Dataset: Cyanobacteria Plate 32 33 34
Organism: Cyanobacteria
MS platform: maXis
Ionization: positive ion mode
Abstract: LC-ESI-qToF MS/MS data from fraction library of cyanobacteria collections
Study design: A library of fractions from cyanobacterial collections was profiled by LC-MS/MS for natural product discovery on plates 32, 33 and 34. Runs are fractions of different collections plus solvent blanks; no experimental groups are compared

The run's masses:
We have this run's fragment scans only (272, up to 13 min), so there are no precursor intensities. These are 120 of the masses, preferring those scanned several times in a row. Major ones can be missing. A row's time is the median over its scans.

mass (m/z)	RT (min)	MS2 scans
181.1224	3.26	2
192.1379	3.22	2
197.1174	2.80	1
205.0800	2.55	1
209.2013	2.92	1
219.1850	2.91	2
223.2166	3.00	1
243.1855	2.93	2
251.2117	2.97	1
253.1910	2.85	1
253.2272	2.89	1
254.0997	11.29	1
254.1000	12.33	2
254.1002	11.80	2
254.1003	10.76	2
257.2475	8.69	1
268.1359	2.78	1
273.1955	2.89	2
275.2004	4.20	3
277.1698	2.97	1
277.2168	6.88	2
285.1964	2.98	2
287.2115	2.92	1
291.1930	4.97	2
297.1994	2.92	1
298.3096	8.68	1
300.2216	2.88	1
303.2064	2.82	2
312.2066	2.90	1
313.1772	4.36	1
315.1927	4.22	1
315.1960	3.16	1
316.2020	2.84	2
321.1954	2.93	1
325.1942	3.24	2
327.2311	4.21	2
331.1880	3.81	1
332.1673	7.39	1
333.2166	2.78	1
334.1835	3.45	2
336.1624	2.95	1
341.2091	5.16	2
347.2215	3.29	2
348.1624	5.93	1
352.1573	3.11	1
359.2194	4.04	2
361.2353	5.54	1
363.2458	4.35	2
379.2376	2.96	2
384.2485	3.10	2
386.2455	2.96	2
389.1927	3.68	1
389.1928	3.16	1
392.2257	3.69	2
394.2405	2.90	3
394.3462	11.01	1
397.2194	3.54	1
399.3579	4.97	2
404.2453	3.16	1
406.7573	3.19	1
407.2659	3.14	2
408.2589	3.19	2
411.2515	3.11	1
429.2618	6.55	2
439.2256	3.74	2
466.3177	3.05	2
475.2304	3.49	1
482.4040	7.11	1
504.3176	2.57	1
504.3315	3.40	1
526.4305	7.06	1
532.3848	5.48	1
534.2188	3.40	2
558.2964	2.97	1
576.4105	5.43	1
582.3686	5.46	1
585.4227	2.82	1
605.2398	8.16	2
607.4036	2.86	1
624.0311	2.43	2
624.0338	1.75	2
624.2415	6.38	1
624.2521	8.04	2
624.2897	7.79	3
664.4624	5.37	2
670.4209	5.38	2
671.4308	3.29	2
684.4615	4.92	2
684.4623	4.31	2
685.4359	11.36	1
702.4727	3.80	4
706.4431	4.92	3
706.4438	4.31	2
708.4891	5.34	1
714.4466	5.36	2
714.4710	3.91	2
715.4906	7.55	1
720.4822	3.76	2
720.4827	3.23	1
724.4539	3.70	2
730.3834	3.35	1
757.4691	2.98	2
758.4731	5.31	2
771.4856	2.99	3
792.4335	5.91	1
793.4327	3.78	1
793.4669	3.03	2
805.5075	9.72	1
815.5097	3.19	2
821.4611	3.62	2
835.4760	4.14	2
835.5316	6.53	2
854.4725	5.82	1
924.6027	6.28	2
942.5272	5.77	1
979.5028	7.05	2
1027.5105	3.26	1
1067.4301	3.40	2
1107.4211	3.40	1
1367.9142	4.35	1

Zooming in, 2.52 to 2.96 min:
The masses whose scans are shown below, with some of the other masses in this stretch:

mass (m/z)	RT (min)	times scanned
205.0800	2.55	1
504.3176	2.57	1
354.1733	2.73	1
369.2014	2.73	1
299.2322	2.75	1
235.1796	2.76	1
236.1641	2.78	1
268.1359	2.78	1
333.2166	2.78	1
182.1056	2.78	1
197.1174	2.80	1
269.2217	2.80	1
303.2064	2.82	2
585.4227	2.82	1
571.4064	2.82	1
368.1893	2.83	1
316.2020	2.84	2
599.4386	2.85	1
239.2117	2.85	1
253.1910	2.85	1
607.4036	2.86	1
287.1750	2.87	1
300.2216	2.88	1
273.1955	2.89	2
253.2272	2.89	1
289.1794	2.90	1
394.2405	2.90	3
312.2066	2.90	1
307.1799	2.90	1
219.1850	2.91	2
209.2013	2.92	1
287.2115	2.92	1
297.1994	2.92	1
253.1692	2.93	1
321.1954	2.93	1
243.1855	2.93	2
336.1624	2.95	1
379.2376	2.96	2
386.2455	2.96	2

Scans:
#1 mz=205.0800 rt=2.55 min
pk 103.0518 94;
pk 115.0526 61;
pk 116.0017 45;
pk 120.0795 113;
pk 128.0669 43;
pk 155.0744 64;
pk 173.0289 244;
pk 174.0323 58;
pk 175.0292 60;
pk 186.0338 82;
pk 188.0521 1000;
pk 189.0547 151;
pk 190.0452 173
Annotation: Losses from the precursor: NH3 to 188.0521. Tentative formulas, best first: C11H13N2S+ 0.62. If right, neutral C11H12N2S, [M+H]+. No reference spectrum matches.

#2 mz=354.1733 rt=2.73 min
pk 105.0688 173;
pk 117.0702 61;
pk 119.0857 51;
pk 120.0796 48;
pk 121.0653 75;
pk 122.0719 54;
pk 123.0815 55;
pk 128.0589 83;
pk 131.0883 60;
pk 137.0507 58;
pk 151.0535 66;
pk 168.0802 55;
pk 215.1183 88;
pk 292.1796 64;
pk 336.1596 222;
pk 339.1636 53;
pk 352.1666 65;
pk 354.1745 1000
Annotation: Ion formula probably C18H28NO4S+.
Candidates for C18H27NO4S [M+H]+, with the chance of each: CC(C)(C)c1ccc(S(=O)(=O)N2C3CCC2(C)CC(O)(O)C3)cc1 (38%) | not listed (62%)
Peak formulas, by exact mass: 105.0688 = C8H9+ | 117.0702 = C9H9+ | 119.0857 = C9H11+ | 121.0653 = C8H9O+ | 122.0719 = C8H10O+• | 131.0883 = C7H15S+ | 151.0535 = C12H7+ | 168.0802 = C12H10N+ | 354.1745 = C18H28NO4S+ (precursor)

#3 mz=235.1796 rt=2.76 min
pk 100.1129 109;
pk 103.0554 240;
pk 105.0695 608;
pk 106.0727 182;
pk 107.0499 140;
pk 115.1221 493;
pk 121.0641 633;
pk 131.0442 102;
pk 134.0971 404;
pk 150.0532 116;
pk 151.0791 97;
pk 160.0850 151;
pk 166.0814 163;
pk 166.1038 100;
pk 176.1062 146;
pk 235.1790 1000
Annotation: Likely formula C14H22N2O ([M+H]+, ion C14H23N2O+).
Peak formulas, by exact mass: 100.1129 = C6H14N+ | 105.0695 = C8H9+ | 107.0499 = C7H7O+ | 115.1221 = C6H15N2+ | 121.0641 = C8H9O+ | 134.0971 = C9H12N+ | 176.1062 = C11H14NO+ | 235.1790 = C14H23N2O+ (precursor)

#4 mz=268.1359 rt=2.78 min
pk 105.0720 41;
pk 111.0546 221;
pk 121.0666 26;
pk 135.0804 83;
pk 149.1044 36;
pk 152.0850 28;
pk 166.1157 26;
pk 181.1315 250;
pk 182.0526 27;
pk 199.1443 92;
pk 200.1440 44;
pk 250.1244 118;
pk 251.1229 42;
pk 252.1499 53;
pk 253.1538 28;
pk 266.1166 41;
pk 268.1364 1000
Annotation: Ion formula probably C14H22NO2S+. This scan alone may not settle the call.

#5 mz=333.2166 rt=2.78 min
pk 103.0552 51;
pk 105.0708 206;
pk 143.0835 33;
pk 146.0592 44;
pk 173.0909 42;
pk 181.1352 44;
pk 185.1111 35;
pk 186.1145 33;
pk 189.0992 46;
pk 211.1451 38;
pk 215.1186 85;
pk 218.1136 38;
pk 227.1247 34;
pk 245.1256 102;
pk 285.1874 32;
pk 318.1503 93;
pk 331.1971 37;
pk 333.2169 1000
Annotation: Ion formula probably C19H29N2O3+. This scan alone may not settle the call.

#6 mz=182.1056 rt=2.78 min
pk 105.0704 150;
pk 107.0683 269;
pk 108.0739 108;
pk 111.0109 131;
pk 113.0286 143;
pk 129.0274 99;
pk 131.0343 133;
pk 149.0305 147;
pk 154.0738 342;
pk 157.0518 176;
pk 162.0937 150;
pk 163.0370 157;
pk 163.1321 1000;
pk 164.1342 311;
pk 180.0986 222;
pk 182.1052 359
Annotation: Losses from the precursor: C2H4 to 154.0738. Fragments with one fitting formula: 105.0704 C8H9+. No confident formula. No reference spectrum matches.

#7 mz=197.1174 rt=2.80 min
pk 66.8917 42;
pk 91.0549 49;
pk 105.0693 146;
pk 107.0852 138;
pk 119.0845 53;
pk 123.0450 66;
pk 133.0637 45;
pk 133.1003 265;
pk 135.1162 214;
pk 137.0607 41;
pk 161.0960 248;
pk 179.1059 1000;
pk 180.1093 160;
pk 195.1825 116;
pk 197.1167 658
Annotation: [M+H]+ of C11H16O3, probably Loliolide, CC1(C)CC(O)CC2(C)OC(=O)C=C12. Likely class: Benzofurans.
Candidates for C11H16O3 [M+H]+, with the chance of each: Loliolide, CC1(C)CC(O)CC2(C)OC(=O)C=C12 (82%) | not listed (18%)
Peak formulas, by exact mass: 91.0549 = C7H7+ | 105.0693 = C8H9+ | 107.0852 = C8H11+ | 119.0845 = C9H11+ | 123.0450 = C7H7O2+ | 133.0637 = C9H9O+ | 133.1003 = C10H13+ | 135.1162 = C10H15+ | 137.0607 = C8H9O2+ | 161.0960 = C11H13O+ | 179.1059 = C11H15O2+ | 197.1167 = C11H17O3+ (precursor)

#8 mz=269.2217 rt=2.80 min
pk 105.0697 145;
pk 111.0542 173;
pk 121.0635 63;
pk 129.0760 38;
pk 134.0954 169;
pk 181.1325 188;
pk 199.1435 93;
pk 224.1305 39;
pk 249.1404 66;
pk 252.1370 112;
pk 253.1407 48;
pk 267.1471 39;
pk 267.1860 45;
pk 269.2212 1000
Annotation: Tentative formulas, best first: C15H29N2O2+ 0.40. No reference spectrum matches.

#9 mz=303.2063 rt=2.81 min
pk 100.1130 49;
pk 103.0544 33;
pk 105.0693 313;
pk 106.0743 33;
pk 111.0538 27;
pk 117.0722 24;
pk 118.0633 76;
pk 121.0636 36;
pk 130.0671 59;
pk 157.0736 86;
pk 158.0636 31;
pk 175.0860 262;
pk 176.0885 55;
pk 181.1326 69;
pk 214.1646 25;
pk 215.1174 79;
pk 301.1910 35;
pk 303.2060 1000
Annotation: Tentative formulas, best first: C18H27N2O2+ 0.81. If right, neutral C18H26N2O2, [M+H]+. Assuming C18H27N2O2+: fragment formulas: 215.1174 C13H15N2O+, 181.1326 C10H17N2O+, 175.0860 C10H11N2O+, 121.0636 C8H9O+, 105.0693 C8H9+, 103.0544 C8H7+, 100.1130 C6H14N+. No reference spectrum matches.

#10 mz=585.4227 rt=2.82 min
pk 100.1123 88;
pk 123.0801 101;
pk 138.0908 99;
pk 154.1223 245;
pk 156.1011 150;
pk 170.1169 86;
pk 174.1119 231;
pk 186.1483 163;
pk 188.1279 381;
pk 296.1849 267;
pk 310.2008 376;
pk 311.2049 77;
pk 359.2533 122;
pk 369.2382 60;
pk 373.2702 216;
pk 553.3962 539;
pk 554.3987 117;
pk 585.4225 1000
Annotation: [M+H]+ of C30H56N4O7; a weak lead is CCC(C)C(C(CC(=O)N1CCCC1C(OC)C(C)C(=O)O)OC)N(C)C(=O)C(NC(=O)C(NC)C(C)C)C(C)C or something close to it. Likely class: Peptidomimetics.
Candidates for C30H56N4O7 [M+H]+, with the chance of each: CCC(C)C(C(CC(=O)N1CCCC1C(OC)C(C)C(=O)O)OC)N(C)C(=O)C(NC(=O)C(NC)C(C)C)C(C)C (41%) | CCC(C)C(C(CC(=O)N1CCCC1C(OC)C(C)C(=O)O)OC)N(C)C(=O)C(NC(=O)C(C)(C)N(C)C)C(C)C (5%) | not listed (54%)
Peak formulas, by exact mass: 100.1123 = C6H14N+ | 123.0801 = C8H11O+ | 138.0908 = C8H12NO+ | 154.1223 = C9H16NO+ | 156.1011 = C8H14NO2+ | 170.1169 = C9H16NO2+ | 174.1119 = C8H16NO3+ | 186.1483 = C10H20NO2+ | 188.1279 = C9H18NO3+ | 296.1849 = C16H26NO4+ | 310.2008 = C17H28NO4+ | 359.2533 = C18H35N2O5+ | 369.2382 = C19H33N2O5+ | 373.2702 = C19H37N2O5+ | 553.3962 = C29H53N4O6+ | 585.4225 = C30H57N4O7+ (precursor)

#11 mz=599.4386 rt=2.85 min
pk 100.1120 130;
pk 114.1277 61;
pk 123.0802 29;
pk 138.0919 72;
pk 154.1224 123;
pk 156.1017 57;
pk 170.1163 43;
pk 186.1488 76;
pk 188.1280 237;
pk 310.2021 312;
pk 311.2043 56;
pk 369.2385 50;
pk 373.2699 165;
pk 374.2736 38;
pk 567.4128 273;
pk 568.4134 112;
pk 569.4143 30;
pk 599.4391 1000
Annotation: Likely CCC(C)C(C(CC(=O)N1CCCC1C(OC)C(C)C(=O)O)OC)N(C)C(=O)C(NC(=O)C(C(C)C)N(C)C)C(C)C or a close isomer (C31H58N4O7, [M+H]+).
Peak formulas, by exact mass: 100.1120 = C6H14N+ | 114.1277 = C7H16N+ | 123.0802 = C8H11O+ | 138.0919 = C8H12NO+ | 154.1224 = C9H16NO+ | 156.1017 = C8H14NO2+ | 186.1488 = C10H20NO2+ | 188.1280 = C9H18NO3+ | 310.2021 = C17H28NO4+ | 369.2385 = C19H33N2O5+ | 373.2699 = C19H37N2O5+ | 567.4128 = C30H55N4O6+ | 599.4391 = C31H59N4O7+ (precursor)

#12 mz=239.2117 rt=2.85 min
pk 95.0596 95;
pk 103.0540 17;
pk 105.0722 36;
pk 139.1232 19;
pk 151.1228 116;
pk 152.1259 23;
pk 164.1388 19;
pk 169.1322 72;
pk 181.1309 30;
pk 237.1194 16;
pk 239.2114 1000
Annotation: Likely formula C14H26N2O ([M+H]+, ion C14H27N2O+).
Peak formulas, by exact mass: 95.0596 = C5H7N2+ | 103.0540 = C8H7+ | 139.1232 = C8H15N2+ | 151.1228 = C9H15N2+ | 239.2114 = C14H27N2O+ (precursor)

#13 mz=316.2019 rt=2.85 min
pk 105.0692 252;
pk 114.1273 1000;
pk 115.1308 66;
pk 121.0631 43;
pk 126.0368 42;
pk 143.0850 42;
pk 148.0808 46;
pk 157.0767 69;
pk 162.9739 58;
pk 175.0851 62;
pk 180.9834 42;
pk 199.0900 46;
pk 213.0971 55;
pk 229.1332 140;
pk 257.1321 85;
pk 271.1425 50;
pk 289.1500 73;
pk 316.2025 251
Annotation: Fragments with one fitting formula: 114.1273 C7H16N+, 105.0692 C8H9+. Tentative formulas, best first: C18H26N3O2+ 0.41. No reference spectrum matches.

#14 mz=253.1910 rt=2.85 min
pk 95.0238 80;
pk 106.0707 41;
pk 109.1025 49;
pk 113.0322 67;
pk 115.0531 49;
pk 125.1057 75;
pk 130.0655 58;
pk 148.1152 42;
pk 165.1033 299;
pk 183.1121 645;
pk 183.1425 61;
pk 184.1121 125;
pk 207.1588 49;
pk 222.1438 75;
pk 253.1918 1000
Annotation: Ion formula probably C14H25N2O2+.
Peak formulas, by exact mass: 95.0238 = C4H3N2O+ | 115.0531 = C9H7+ | 130.0655 = C9H8N+ | 165.1033 = C9H13N2O+ | 183.1121 = C9H15N2O2+ | 253.1918 = C14H25N2O2+ (precursor)

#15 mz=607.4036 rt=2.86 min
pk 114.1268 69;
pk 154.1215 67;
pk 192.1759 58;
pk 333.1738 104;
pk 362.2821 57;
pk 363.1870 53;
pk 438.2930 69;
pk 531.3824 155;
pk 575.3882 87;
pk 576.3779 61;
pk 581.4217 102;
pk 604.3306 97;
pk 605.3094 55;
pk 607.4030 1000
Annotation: Comes out with scan 10, and the two masses fit one molecule, C30H56N4O7, as [M+H]+ there and [M+Na]+ here. So this ion is probably C30H56N4NaO7+.

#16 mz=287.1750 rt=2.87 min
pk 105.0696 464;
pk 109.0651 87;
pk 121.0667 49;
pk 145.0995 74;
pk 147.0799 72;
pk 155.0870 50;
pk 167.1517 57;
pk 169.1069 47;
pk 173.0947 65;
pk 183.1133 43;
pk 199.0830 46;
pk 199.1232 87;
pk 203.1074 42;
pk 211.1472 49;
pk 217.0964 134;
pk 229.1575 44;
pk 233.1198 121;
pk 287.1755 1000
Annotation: Ion formula probably C17H23N2O2+.
Peak formulas, by exact mass: 105.0696 = C8H9+ | 109.0651 = C7H9O+ | 147.0799 = C10H11O+ | 183.1133 = C9H15N2O2+ | 199.1232 = C13H15N2+ | 203.1074 = C13H15O2+ | 211.1472 = C16H19+ | 217.0964 = C12H13N2O2+ | 229.1575 = C16H21O+ | 233.1198 = C17H15N+• | 287.1755 = C17H23N2O2+ (precursor)

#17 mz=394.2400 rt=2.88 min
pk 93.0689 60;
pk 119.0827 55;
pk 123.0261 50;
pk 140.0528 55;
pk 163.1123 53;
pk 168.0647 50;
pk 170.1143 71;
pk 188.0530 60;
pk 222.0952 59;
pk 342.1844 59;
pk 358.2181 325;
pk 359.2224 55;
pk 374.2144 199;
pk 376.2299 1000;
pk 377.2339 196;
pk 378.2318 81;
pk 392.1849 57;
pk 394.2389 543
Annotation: Losses from the precursor: H2O to 376.2299, 2 H2O to 358.2181. Fragments with one fitting formula: 163.1123 C11H15O+. No confident formula. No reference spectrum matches.

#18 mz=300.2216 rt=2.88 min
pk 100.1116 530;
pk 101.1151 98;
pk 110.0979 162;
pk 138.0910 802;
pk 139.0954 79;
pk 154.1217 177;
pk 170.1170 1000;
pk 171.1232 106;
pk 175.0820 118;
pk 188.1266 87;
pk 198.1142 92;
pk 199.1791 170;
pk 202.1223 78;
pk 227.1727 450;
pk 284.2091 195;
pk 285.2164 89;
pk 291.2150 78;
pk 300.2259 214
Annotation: Fragments with one fitting formula: 100.1116 C6H14N+. No confident formula. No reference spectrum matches.

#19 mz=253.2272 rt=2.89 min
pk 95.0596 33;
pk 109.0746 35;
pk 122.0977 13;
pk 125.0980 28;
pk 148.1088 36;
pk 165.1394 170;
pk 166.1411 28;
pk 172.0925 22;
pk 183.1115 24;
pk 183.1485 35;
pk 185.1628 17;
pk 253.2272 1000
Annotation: Ion formula probably C15H29N2O+.
Candidates for C15H28N2O [M+H]+, with the chance of each: 4-methyl-1-(1-pentan-3-ylpyrazol-3-yl)hexan-2-ol, CCC(C)CC(O)Cc1ccn(C(CC)CC)n1 (14%) | 1-(1-pentan-3-ylpyrazol-3-yl)heptan-2-ol, CCCCCC(O)Cc1ccn(C(CC)CC)n1 (4%) | not listed (82%)
Peak formulas, by exact mass: 95.0596 = C5H7N2+ | 165.1394 = C10H17N2+ | 183.1485 = C10H19N2O+ | 253.2272 = C15H29N2O+ (precursor)

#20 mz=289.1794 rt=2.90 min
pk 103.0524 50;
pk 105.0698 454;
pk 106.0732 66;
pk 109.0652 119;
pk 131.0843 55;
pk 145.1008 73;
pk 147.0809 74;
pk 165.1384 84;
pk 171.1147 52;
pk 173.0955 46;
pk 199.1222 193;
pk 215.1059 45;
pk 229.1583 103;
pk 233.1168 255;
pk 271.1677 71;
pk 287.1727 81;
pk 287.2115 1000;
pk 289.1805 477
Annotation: Ion formula probably C18H25O3+.

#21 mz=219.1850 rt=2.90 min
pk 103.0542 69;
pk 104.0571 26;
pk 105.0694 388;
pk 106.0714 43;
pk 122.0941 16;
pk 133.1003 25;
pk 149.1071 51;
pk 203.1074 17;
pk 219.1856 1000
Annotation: Likely formula C14H22N2 ([M+H]+, ion C14H23N2+). Likely class: Benzene and substituted derivatives.
Peak formulas, by exact mass: 103.0542 = C8H7+ | 105.0694 = C8H9+ | 133.1003 = C10H13+ | 149.1071 = C9H13N2+ | 219.1856 = C14H23N2+ (precursor)

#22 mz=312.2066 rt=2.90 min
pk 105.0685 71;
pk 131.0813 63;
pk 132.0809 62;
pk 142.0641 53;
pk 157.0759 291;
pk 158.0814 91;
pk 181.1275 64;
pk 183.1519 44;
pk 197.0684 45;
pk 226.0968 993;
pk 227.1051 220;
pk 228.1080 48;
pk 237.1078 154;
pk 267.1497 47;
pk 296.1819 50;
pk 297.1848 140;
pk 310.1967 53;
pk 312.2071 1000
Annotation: Tentative formulas, best first: C19H26N3O+ 0.51. If right, neutral C19H25N3O, [M+H]+. Assuming C19H26N3O+: assigned ions: 267.1497 C17H19N2O+, 226.0968 C13H12N3O+, 157.0759 C10H9N2+, 142.0641 C10H8N+, 132.0809 C9H10N+. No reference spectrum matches.

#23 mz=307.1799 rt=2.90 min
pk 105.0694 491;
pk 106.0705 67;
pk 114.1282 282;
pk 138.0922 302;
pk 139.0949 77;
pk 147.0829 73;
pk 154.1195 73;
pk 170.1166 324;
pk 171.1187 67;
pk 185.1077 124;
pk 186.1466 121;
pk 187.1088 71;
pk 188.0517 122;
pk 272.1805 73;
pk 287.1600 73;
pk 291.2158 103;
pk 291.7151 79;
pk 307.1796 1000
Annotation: Fragments with one fitting formula: 138.0922 C8H12NO+, 114.1282 C7H16N+, 105.0694 C8H9+. No confident formula. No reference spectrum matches.

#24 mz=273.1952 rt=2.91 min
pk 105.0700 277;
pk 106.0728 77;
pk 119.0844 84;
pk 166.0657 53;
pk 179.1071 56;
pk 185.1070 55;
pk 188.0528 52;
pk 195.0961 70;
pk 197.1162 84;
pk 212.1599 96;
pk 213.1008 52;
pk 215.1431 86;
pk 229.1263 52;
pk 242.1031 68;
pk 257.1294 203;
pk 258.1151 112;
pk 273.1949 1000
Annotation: Ion formula probably C17H25N2O+. This scan alone may not settle the call.

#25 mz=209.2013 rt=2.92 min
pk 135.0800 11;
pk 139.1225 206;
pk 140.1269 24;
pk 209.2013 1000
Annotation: Likely formula C13H24N2 ([M+H]+, ion C13H25N2+).
Peak formulas, by exact mass: 139.1225 = C8H15N2+ | 209.2013 = C13H25N2+ (precursor)

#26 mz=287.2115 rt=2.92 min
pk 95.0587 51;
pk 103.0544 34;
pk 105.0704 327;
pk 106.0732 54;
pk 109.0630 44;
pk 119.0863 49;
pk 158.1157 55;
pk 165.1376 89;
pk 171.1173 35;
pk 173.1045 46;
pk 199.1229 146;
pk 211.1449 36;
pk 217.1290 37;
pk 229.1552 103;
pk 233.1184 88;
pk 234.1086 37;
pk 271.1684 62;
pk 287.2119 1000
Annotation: Fragments with one fitting formula: 171.1173 C13H15+, 119.0863 C9H11+, 105.0704 C8H9+, 103.0544 C8H7+. No confident formula. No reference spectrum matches.

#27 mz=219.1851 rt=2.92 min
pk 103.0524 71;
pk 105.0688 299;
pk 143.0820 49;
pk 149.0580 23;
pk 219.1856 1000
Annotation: Likely formula C14H22N2 ([M+H]+, ion C14H23N2+).
Candidates for C14H22N2 [M+H]+, with the chance of each: 2-(1,3-dihydroisoindol-2-yl)-N,N-diethylethanamine, CCN(CC)CCN1Cc2ccccc2C1 (8%) | 1-ethyl-4-[(4-methylphenyl)methyl]piperazine, CCN1CCN(Cc2ccc(C)cc2)CC1 (4%) | not listed (88%)
Peak formulas, by exact mass: 105.0688 = C8H9+ | 219.1856 = C14H23N2+ (precursor)

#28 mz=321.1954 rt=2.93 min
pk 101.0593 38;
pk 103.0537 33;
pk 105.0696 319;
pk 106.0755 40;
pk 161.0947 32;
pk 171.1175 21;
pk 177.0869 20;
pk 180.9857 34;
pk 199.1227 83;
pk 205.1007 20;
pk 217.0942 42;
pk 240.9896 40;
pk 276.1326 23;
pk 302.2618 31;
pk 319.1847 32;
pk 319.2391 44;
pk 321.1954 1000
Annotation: Ion formula probably C21H25N2O+.
Peak formulas, by exact mass: 103.0537 = C8H7+ | 105.0696 = C8H9+ | 171.1175 = C13H15+ | 199.1227 = C13H15N2+ | 205.1007 = C16H13+ | 321.1954 = C21H25N2O+ (precursor)

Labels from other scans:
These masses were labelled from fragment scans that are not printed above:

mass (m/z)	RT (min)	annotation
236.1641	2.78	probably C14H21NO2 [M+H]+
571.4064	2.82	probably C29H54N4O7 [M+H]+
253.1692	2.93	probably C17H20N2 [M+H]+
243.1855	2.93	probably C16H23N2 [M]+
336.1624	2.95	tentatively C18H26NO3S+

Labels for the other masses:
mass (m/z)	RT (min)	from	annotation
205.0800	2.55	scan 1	unlabelled
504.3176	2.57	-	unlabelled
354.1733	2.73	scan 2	tentatively C18H28NO4S+
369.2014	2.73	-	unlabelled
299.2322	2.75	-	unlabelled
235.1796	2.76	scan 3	probably C14H22N2O [M+H]+
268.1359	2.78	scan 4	tentatively C14H22NO2S+
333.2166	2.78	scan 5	tentatively C19H29N2O3+
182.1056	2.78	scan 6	unlabelled
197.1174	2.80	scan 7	likely Loliolide, C11H16O3 [M+H]+
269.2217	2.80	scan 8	unlabelled
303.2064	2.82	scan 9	unlabelled
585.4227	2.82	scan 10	tentatively CCC(C)C(C(CC(=O)N1CCCC1C(OC)C(C)C(=O)O)OC)N(C)C(=O)C(NC(=O)C(NC)C(C)C)C(C)C or an isomer, C30H56N4O7 [M+H]+
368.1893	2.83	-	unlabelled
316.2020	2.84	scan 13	unlabelled
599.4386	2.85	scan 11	likely CCC(C)C(C(CC(=O)N1CCCC1C(OC)C(C)C(=O)O)OC)N(C)C(=O)C(NC(=O)C(C(C)C)N(C)C)C(C)C or an isomer, C31H58N4O7 [M+H]+
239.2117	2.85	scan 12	probably C14H26N2O [M+H]+
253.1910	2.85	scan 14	tentatively C14H25N2O2+
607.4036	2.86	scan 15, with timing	probably [M+Na]+ of the molecule that gives 585.4227 (C30H56N4O7)
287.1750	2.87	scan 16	tentatively C17H23N2O2+
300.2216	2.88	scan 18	unlabelled
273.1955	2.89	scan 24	tentatively C17H25N2O+
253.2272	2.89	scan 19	tentatively C15H29N2O+
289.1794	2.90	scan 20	tentatively C18H25O3+
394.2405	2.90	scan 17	unlabelled
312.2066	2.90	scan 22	unlabelled
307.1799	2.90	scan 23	unlabelled
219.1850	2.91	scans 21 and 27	probably C14H22N2 [M+H]+
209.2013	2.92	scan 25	probably C13H24N2 [M+H]+
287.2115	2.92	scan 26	unlabelled
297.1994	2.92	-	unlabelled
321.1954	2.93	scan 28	tentatively C21H25N2O+
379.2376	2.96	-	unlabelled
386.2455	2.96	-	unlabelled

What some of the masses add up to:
- At 2.82 min, 2 masses probably come from one molecule, tentatively CCC(C)C(C(CC(=O)N1CCCC1C(OC)C(C)C(=O)O)OC)N(C)C(=O)C(NC(=O)C(NC)C(C)C)C(C)C or an isomer (C30H56N4O7): 585.4227 [M+H]+ and 607.4036 [M+Na]+.